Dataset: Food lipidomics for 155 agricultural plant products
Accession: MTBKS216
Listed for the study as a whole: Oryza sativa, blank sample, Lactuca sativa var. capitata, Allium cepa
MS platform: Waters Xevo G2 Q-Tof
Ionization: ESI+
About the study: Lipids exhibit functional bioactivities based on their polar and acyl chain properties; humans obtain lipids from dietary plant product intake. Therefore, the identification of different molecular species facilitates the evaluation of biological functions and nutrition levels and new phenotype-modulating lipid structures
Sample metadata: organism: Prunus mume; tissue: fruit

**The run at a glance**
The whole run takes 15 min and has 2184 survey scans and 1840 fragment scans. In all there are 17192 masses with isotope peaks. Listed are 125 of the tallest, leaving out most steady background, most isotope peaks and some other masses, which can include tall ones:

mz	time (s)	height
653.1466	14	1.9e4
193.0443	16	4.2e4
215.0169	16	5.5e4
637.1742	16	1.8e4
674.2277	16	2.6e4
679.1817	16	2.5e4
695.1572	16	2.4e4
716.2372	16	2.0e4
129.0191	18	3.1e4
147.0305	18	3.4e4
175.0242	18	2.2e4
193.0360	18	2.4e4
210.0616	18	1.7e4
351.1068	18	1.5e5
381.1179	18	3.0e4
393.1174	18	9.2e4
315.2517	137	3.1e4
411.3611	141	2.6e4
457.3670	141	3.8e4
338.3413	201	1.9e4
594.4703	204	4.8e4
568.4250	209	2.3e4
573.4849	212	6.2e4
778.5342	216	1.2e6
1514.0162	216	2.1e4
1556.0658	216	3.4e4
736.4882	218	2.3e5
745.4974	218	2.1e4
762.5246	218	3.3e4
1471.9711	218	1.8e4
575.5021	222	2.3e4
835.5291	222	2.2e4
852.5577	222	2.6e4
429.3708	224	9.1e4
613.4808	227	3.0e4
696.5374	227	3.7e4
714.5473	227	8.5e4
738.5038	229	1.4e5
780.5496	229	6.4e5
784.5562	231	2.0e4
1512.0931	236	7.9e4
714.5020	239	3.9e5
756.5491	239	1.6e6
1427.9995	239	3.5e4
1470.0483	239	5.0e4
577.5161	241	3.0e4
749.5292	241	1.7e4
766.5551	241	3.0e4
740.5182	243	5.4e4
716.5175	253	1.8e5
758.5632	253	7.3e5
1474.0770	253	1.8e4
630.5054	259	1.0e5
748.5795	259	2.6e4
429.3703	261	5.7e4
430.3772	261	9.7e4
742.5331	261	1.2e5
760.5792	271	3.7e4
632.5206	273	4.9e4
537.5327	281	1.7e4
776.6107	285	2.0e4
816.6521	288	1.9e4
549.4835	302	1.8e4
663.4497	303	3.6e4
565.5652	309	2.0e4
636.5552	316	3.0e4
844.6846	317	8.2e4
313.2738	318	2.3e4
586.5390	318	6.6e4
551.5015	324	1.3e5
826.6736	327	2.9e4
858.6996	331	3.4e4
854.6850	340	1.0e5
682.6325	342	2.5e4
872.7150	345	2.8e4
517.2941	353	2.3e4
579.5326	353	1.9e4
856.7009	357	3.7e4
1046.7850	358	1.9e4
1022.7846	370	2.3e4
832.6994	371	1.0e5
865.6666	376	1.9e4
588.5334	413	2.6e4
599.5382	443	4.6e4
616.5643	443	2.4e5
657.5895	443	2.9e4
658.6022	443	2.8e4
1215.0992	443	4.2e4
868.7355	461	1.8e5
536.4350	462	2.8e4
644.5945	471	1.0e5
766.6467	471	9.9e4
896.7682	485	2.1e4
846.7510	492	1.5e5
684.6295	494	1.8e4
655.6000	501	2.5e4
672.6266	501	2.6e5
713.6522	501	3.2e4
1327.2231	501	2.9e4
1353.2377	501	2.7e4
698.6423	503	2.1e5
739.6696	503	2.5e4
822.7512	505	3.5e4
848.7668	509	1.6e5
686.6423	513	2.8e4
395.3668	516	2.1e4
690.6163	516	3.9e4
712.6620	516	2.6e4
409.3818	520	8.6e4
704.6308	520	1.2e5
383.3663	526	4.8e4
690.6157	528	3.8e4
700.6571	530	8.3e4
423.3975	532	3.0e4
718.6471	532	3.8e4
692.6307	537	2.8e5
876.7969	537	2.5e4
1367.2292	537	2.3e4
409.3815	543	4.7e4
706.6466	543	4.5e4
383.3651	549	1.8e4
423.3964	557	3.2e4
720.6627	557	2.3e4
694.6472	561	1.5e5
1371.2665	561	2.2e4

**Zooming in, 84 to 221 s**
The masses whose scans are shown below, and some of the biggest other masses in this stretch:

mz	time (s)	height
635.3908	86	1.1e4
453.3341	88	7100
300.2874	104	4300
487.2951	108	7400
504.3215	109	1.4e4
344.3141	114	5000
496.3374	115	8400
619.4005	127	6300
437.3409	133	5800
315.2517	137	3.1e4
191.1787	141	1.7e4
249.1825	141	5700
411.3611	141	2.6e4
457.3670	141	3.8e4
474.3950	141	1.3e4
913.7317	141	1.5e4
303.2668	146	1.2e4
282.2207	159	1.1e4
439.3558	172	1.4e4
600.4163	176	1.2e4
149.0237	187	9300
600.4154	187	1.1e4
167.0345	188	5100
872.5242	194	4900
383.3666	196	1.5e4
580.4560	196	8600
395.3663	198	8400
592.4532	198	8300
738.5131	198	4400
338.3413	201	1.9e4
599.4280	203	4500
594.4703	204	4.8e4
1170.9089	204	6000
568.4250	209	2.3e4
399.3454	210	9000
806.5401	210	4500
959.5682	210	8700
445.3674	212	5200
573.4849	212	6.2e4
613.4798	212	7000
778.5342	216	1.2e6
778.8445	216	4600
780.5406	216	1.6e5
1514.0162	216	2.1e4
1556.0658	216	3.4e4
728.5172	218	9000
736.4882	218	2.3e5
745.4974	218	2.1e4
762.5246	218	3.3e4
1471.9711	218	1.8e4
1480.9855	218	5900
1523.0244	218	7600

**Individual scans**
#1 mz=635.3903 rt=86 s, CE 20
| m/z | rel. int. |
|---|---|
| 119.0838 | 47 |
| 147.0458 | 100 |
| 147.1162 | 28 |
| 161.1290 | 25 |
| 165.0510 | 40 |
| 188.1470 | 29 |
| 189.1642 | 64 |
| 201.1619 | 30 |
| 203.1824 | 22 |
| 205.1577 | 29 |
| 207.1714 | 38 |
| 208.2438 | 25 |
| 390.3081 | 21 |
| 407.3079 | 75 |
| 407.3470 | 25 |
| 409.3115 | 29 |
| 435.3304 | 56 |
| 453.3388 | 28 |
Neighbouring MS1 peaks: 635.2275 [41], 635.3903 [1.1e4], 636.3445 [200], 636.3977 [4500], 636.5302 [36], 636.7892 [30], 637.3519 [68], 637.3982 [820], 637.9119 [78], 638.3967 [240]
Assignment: Best ion formula, uncertain: C39H55O7+. This spectrum alone may not be enough to confirm it. Much of the strong signal is not assigned to this ion.

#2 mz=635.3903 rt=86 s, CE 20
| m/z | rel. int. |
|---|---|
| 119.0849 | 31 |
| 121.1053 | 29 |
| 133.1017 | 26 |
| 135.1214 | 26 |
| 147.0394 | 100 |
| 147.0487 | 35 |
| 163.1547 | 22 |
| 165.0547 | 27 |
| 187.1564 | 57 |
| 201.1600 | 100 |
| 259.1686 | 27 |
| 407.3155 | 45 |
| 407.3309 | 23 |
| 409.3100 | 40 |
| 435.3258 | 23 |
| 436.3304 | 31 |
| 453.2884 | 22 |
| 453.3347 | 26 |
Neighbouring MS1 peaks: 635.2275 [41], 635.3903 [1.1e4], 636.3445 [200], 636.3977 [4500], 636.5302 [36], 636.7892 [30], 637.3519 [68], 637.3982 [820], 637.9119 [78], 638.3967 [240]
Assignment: Best ion formula, uncertain: C39H55O7+. Much of the strong signal is not assigned to this ion.

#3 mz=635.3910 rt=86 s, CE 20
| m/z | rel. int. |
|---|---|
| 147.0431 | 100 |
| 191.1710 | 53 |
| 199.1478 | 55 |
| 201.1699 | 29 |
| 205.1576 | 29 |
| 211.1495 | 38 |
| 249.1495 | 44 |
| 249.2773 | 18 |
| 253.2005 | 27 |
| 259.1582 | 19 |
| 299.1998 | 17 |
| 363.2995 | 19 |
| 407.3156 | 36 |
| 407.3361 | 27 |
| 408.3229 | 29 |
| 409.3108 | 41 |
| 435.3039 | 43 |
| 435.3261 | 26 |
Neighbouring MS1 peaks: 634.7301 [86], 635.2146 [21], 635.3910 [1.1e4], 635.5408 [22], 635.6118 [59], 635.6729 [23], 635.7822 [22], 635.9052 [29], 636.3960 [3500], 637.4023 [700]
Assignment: Best ion formula, uncertain: C39H55O7+.

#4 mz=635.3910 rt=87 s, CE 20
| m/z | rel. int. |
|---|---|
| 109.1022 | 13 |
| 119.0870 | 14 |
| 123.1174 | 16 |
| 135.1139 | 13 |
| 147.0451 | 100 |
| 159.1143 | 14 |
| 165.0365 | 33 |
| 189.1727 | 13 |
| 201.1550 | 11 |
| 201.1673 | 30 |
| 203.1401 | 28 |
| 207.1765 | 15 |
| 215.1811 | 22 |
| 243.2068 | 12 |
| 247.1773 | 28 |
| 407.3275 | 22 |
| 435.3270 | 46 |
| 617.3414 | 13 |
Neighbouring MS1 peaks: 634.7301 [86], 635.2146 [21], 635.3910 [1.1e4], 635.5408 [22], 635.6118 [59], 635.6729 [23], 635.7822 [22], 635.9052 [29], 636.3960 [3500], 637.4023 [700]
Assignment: Low-mass fragments fit 123.1174 C9H15+.

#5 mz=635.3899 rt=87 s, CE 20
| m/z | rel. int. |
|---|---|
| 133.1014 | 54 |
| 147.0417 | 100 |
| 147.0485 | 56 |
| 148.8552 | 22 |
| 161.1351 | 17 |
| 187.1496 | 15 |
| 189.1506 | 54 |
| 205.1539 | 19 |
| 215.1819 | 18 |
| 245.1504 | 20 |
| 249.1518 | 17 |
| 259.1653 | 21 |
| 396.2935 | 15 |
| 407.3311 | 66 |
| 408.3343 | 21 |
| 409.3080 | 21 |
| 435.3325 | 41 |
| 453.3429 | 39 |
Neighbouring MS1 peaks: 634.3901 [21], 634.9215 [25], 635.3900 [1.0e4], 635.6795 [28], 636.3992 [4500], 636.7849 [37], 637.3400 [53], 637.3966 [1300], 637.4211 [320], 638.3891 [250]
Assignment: Low-mass fragments fit 133.1014 C10H13+.

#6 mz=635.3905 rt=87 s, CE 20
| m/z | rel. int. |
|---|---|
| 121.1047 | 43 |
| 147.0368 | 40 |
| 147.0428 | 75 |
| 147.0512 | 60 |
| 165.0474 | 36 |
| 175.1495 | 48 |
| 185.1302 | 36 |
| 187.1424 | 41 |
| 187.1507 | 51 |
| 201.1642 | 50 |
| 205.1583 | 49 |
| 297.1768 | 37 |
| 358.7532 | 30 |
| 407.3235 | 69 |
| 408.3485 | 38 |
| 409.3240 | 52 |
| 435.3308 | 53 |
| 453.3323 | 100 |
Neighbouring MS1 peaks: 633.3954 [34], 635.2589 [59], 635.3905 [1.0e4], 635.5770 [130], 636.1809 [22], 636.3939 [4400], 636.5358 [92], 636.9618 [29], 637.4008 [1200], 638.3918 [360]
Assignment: Best ion formula, uncertain: C39H55O7+. This spectrum alone may not be enough to confirm it. Much of the strong signal is not assigned to this ion.

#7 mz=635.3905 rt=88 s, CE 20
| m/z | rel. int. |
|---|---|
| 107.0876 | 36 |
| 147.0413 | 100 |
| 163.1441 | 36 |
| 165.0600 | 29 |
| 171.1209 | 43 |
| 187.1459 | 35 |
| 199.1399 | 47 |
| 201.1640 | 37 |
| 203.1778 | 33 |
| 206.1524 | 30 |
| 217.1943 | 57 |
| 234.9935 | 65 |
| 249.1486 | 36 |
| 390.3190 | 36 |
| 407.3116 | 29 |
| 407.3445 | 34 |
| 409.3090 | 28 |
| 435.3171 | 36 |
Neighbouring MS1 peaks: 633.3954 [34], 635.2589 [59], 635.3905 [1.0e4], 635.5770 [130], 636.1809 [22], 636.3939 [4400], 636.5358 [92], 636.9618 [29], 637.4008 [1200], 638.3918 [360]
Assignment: Low-mass fragments fit 163.1441 C7H19N2O2+.

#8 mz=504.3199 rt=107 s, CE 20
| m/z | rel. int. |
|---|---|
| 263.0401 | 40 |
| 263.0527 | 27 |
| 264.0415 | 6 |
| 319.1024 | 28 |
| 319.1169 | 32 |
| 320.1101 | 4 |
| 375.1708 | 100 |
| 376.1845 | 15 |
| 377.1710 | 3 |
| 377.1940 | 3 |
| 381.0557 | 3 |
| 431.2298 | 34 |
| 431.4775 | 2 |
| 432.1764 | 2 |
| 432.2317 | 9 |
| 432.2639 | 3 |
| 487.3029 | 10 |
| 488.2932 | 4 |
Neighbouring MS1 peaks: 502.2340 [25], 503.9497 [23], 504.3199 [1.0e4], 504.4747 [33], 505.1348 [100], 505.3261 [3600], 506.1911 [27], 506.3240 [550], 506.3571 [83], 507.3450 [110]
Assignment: Best ion formula, uncertain: C29H47NO4P+. A better scan would help confirm this. Much of the strong signal is not assigned to this ion.

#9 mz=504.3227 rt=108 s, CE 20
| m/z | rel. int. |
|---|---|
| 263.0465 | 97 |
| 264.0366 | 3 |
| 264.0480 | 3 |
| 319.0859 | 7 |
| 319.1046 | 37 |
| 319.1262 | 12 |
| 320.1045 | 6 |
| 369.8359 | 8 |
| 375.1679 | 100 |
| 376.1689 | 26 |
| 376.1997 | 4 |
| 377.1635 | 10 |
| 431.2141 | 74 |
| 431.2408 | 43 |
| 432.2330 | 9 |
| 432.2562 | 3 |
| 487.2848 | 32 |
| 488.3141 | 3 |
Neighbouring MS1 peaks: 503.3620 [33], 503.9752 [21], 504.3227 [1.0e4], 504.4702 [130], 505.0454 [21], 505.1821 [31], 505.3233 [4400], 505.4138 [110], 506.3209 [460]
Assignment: Best ion formula, uncertain: C29H47NO4P+. A better scan would help confirm this. Much of the strong signal is not assigned to this ion.

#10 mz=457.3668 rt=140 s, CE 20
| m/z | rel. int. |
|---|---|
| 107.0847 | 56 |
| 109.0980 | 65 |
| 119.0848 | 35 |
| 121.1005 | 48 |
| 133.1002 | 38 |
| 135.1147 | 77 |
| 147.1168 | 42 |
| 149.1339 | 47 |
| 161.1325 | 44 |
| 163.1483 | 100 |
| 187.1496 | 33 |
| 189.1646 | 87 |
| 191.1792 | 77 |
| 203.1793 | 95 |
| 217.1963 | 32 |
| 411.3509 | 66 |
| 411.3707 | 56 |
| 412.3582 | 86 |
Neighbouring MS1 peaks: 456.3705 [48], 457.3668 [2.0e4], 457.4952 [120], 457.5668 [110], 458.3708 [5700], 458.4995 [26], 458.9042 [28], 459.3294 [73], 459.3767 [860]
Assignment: Ion formula C30H49O3+; adduct and structure open.

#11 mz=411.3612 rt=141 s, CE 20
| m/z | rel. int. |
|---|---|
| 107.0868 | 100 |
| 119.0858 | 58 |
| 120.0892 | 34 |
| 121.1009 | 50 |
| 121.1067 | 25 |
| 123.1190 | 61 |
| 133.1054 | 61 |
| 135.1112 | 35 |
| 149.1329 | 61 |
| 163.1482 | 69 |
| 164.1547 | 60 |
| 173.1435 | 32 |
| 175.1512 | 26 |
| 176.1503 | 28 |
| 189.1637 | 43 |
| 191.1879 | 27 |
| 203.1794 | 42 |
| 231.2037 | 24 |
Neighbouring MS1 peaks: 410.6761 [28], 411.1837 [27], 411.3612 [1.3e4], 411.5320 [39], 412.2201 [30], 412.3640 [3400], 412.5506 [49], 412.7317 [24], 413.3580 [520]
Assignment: Best ion formula, uncertain: C29H47O+. Possibly formed in the source. Much of the strong signal is not assigned to this ion.

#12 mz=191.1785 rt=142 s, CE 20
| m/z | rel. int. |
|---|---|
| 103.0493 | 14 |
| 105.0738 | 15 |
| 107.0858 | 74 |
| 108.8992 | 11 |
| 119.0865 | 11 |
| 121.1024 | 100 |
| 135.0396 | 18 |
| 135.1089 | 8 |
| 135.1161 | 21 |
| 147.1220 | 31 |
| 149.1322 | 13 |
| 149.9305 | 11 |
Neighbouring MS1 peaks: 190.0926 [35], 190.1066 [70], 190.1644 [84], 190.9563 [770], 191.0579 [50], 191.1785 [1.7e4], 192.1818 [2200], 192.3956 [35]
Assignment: Comes out with scan 10, which has this ion among its fragments, so it may be a piece formed before the scan. From this scan alone: Ion formula C14H23+; adduct and structure open.

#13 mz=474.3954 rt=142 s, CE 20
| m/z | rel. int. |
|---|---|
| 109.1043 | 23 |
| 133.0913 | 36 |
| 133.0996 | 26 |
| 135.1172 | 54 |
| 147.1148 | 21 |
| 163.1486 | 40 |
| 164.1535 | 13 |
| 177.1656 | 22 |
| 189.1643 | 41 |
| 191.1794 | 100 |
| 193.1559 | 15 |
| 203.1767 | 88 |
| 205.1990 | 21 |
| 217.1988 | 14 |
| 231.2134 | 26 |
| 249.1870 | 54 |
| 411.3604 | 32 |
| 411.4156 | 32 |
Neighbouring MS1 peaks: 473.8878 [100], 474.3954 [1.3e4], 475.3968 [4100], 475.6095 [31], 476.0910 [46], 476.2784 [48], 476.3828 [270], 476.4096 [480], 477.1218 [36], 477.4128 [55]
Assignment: Low-mass fragments fit 163.1486 C12H19+, 135.1172 C10H15+.

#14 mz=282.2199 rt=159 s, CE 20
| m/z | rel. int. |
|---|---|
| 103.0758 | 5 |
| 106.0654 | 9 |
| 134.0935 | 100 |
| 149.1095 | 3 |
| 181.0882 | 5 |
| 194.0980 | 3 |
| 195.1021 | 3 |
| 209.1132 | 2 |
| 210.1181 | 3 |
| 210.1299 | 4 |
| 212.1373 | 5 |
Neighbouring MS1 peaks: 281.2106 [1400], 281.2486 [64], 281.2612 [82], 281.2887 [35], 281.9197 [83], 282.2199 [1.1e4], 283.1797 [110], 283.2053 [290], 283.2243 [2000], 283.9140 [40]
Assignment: Best ion formula, uncertain: C20H28N+. A better scan would help confirm this. Much of the strong signal is not assigned to this ion.

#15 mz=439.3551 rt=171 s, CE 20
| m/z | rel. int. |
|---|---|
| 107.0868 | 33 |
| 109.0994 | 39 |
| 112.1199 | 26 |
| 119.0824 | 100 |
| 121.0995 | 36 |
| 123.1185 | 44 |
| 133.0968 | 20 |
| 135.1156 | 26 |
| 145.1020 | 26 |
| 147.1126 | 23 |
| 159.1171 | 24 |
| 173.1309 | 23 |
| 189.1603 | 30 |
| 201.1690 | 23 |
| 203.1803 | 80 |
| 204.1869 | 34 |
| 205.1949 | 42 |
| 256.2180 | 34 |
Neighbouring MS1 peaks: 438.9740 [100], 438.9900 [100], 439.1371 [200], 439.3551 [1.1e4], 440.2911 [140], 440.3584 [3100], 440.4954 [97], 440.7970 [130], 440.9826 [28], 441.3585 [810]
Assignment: Ion formula C30H47O2+; adduct and structure open. Much of the strong signal is not assigned to this ion.

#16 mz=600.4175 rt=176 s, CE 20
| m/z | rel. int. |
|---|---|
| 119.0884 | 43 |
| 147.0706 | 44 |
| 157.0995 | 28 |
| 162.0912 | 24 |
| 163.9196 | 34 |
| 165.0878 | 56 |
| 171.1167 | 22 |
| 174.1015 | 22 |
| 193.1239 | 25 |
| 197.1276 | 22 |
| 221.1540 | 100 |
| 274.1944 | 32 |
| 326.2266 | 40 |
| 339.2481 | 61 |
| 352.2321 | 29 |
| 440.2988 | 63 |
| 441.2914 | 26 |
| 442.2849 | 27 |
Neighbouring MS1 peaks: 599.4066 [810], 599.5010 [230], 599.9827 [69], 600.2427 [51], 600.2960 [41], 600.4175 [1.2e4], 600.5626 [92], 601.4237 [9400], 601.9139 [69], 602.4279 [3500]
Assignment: Low-mass fragments fit 171.1167 C13H15+.

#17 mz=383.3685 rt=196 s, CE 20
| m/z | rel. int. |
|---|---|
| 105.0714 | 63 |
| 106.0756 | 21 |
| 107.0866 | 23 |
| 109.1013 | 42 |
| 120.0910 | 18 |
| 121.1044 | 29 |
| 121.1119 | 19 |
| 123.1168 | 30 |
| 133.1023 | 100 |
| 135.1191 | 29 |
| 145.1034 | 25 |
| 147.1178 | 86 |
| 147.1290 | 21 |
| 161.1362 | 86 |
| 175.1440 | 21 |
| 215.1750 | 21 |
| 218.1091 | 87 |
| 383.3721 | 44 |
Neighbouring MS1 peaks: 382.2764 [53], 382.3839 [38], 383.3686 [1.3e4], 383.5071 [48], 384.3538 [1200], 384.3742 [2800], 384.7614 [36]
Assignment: Low-mass fragments fit 123.1168 C9H15+, 109.1013 C8H13+.

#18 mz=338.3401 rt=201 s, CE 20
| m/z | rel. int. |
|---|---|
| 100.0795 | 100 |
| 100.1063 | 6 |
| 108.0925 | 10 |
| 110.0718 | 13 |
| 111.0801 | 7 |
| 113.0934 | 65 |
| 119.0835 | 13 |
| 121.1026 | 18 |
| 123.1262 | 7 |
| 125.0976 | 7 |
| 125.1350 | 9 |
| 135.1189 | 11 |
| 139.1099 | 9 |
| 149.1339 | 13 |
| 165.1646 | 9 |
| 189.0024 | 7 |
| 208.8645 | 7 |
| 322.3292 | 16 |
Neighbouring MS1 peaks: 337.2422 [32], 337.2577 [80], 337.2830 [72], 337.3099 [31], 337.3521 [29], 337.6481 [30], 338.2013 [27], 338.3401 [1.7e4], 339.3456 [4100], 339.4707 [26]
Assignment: Best ion formula, uncertain: C22H44NO+. A better scan would help confirm this. Much of the strong signal is not assigned to this ion.

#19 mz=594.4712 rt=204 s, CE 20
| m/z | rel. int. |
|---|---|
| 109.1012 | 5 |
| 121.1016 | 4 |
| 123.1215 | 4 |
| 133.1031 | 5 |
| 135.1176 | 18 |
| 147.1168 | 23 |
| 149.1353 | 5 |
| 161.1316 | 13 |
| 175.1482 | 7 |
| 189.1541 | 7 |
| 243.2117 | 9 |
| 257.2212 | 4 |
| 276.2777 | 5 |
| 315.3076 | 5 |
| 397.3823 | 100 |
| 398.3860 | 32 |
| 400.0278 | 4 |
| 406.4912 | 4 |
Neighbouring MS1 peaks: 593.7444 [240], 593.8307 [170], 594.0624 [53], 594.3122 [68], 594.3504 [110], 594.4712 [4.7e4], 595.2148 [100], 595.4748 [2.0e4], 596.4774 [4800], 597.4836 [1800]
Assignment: Ion C35H64NO6+, likely [M+NH4]+ of C35H60O6; structure open. Likely class: Steroids and steroid derivatives. A better scan would help confirm this.
Structure candidates for C35H60O6 [M+NH4]+, most likely first: Daucosterol, CCC(CCC(C)C1CCC2C3CC=C4CC(OC5OC(CO)C(O)C(O)C5O)CCC4(C)C3CCC12C)C(C)C 0.32; CCC(CCC(C)C1CCC2C3CC=C4CC(OC5OC(O)C(O)C(O)C5CO)CCC4(C)C3CCC12C)C(C)C 0.05; CCC(CCC(C)C1CCC2C3CC=C4CC(OC5C(O)C(O)OC(CO)C5O)CCC4(C)C3CCC12C)C(C)C 0.03; none of these 0.60
Peaks: 109.1012: C8H13+; 121.1016: C9H13+; 135.1176: C10H15+; 147.1168: C11H15+; 161.1316: C12H17+; 175.1482: C13H19+; 243.2117: C18H27+; 397.3823: C29H49+

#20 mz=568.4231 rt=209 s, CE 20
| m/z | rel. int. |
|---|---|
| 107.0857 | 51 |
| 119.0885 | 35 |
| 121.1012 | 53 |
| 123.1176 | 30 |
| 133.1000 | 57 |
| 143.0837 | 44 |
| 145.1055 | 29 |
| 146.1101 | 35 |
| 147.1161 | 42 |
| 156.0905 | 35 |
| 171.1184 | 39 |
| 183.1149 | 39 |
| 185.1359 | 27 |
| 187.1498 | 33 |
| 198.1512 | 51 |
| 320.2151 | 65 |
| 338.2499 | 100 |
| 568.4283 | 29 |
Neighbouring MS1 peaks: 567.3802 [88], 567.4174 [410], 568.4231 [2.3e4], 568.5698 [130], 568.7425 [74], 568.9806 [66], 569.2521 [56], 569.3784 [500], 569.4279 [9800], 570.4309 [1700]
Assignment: Low-mass fragments fit 147.1161 C11H15+, 123.1176 C9H15+, 121.1012 C9H13+, 107.0857 C8H11+.

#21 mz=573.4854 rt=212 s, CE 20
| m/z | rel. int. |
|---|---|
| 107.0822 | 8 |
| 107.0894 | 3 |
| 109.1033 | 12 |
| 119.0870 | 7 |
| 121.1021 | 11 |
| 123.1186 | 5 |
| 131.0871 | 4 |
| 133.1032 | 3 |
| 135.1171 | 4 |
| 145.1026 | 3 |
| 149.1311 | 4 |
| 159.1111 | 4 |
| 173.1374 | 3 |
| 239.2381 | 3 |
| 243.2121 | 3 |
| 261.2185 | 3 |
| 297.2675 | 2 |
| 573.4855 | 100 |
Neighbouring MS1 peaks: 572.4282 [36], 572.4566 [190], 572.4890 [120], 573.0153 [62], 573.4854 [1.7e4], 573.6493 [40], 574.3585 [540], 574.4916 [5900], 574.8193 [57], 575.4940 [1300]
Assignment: Best ion formula, uncertain: C37H65O4+. A better scan would help confirm this.

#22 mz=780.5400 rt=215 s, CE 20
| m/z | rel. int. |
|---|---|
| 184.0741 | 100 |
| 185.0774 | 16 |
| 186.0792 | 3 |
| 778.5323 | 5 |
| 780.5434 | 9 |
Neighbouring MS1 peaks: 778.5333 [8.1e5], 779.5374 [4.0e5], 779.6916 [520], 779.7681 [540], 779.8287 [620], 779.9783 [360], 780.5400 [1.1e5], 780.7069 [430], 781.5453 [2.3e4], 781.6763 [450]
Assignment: Likely the lipid PC 36:6 (C44H76NO8P, [M+H]+). What was isolated is the M+2 isotope of that ion.

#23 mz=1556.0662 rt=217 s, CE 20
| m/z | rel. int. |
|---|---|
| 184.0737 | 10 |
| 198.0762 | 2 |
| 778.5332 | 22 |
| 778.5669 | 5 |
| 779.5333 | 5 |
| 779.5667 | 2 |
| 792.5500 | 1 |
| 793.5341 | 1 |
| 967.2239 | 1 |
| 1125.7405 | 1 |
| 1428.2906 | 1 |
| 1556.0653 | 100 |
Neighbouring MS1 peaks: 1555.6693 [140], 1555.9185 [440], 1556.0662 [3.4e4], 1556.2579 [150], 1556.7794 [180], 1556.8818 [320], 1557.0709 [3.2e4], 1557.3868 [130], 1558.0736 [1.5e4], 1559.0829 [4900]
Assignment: Best ion formula, uncertain: C88H153N2O16P2+. This ion alone may not settle the call.

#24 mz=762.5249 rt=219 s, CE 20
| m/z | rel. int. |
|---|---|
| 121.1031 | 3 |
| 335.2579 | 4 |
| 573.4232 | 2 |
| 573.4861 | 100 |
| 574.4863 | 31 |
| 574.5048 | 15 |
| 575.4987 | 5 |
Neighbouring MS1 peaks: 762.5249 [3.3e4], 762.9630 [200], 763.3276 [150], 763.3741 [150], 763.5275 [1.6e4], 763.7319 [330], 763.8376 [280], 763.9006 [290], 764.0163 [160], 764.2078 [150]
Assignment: Lipid: PG 34:3 (C40H73O10P, [M+NH4]+).
Peaks: 573.4861: C37H65O4+; 574.5048: C33H68NO6+

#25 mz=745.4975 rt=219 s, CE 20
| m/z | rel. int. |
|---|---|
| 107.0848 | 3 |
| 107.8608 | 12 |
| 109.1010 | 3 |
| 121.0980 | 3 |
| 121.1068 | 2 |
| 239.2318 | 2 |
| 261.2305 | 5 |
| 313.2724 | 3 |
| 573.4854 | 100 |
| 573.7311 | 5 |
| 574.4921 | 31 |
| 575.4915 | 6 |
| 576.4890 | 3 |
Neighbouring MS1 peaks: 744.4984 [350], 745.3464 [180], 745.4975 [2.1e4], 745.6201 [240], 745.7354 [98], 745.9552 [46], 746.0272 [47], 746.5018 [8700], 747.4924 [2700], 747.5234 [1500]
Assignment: Elutes with scan 24, and the two masses fit one molecule, C40H73O10P, as [M+NH4]+ there and [M+H]+ here. That would make the ion C40H74O10P+.
Peaks: 573.4854: C37H65O4+

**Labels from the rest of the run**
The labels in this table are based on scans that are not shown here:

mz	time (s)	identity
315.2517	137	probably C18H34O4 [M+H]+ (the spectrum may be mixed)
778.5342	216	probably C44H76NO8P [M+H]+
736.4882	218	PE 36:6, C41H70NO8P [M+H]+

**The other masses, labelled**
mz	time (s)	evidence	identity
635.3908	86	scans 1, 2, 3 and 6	tentatively C39H55O7+ (the spectrum may be mixed)
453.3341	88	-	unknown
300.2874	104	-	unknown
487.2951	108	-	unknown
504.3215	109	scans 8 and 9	tentatively C29H47NO4P+ (the spectrum may be mixed)
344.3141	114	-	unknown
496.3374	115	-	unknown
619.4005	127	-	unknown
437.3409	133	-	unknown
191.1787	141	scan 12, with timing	C14H23+, probably an in-source fragment of the molecule that gives 457.3670 (C30H49O3+)
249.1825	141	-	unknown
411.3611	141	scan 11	tentatively C29H47O+ (the spectrum may be mixed)
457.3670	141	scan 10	probably C30H49O3+
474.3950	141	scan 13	unknown
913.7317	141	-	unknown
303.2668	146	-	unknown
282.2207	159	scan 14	tentatively C20H28N+ (the spectrum may be mixed)
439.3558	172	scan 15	probably C30H47O2+ (the spectrum may be mixed)
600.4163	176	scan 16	unknown
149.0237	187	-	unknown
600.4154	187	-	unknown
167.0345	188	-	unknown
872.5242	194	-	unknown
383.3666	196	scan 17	unknown
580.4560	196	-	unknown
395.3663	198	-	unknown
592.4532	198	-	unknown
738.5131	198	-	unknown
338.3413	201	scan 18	tentatively C22H44NO+ (the spectrum may be mixed)
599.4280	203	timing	probably [M+Na]+ of the molecule that gives 594.4703 (C35H60O6)
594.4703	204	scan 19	probably C35H60O6 [M+NH4]+
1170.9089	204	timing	probably [2M+NH4]+ of the molecule that gives 594.4703 (C35H60O6)
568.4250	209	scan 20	unknown
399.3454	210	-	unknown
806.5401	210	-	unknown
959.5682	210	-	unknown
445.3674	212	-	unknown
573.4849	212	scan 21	tentatively C37H65O4+
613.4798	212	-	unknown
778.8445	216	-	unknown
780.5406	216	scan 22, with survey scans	probably an isotope peak of 778.5342
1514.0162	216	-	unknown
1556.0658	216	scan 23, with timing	probably [2M+H]+ of the molecule that gives 778.5342 (C44H76NO8P)
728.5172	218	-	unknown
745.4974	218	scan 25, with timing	probably [M+H]+ of the molecule that gives 762.5246 (PG 34:3 or its isomer BMP)
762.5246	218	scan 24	PG 34:3 or its isomer BMP, C40H73O10P [M+NH4]+
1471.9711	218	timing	probably [2M+H]+ of the molecule that gives 736.4882 (PE 36:6)
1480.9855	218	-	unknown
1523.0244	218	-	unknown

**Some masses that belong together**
- At 204 s, 3 masses probably come from one molecule, C35H60O6: 594.4703 [M+NH4]+, 599.4280 [M+Na]+ and 1170.9089 [2M+NH4]+.
- At 216 s, 2 masses probably come from one molecule, C44H76NO8P: 778.5342 [M+H]+ and 1556.0658 [2M+H]+.
- At 218 s, 2 masses probably come from one molecule, PG 34:3 or its isomer BMP (C40H73O10P): 762.5246 [M+NH4]+ and 745.4974 [M+H]+.
- At 218 s, 2 masses probably come from one molecule, PE 36:6 (C41H70NO8P): 736.4882 [M+H]+ and 1471.9711 [2M+H]+.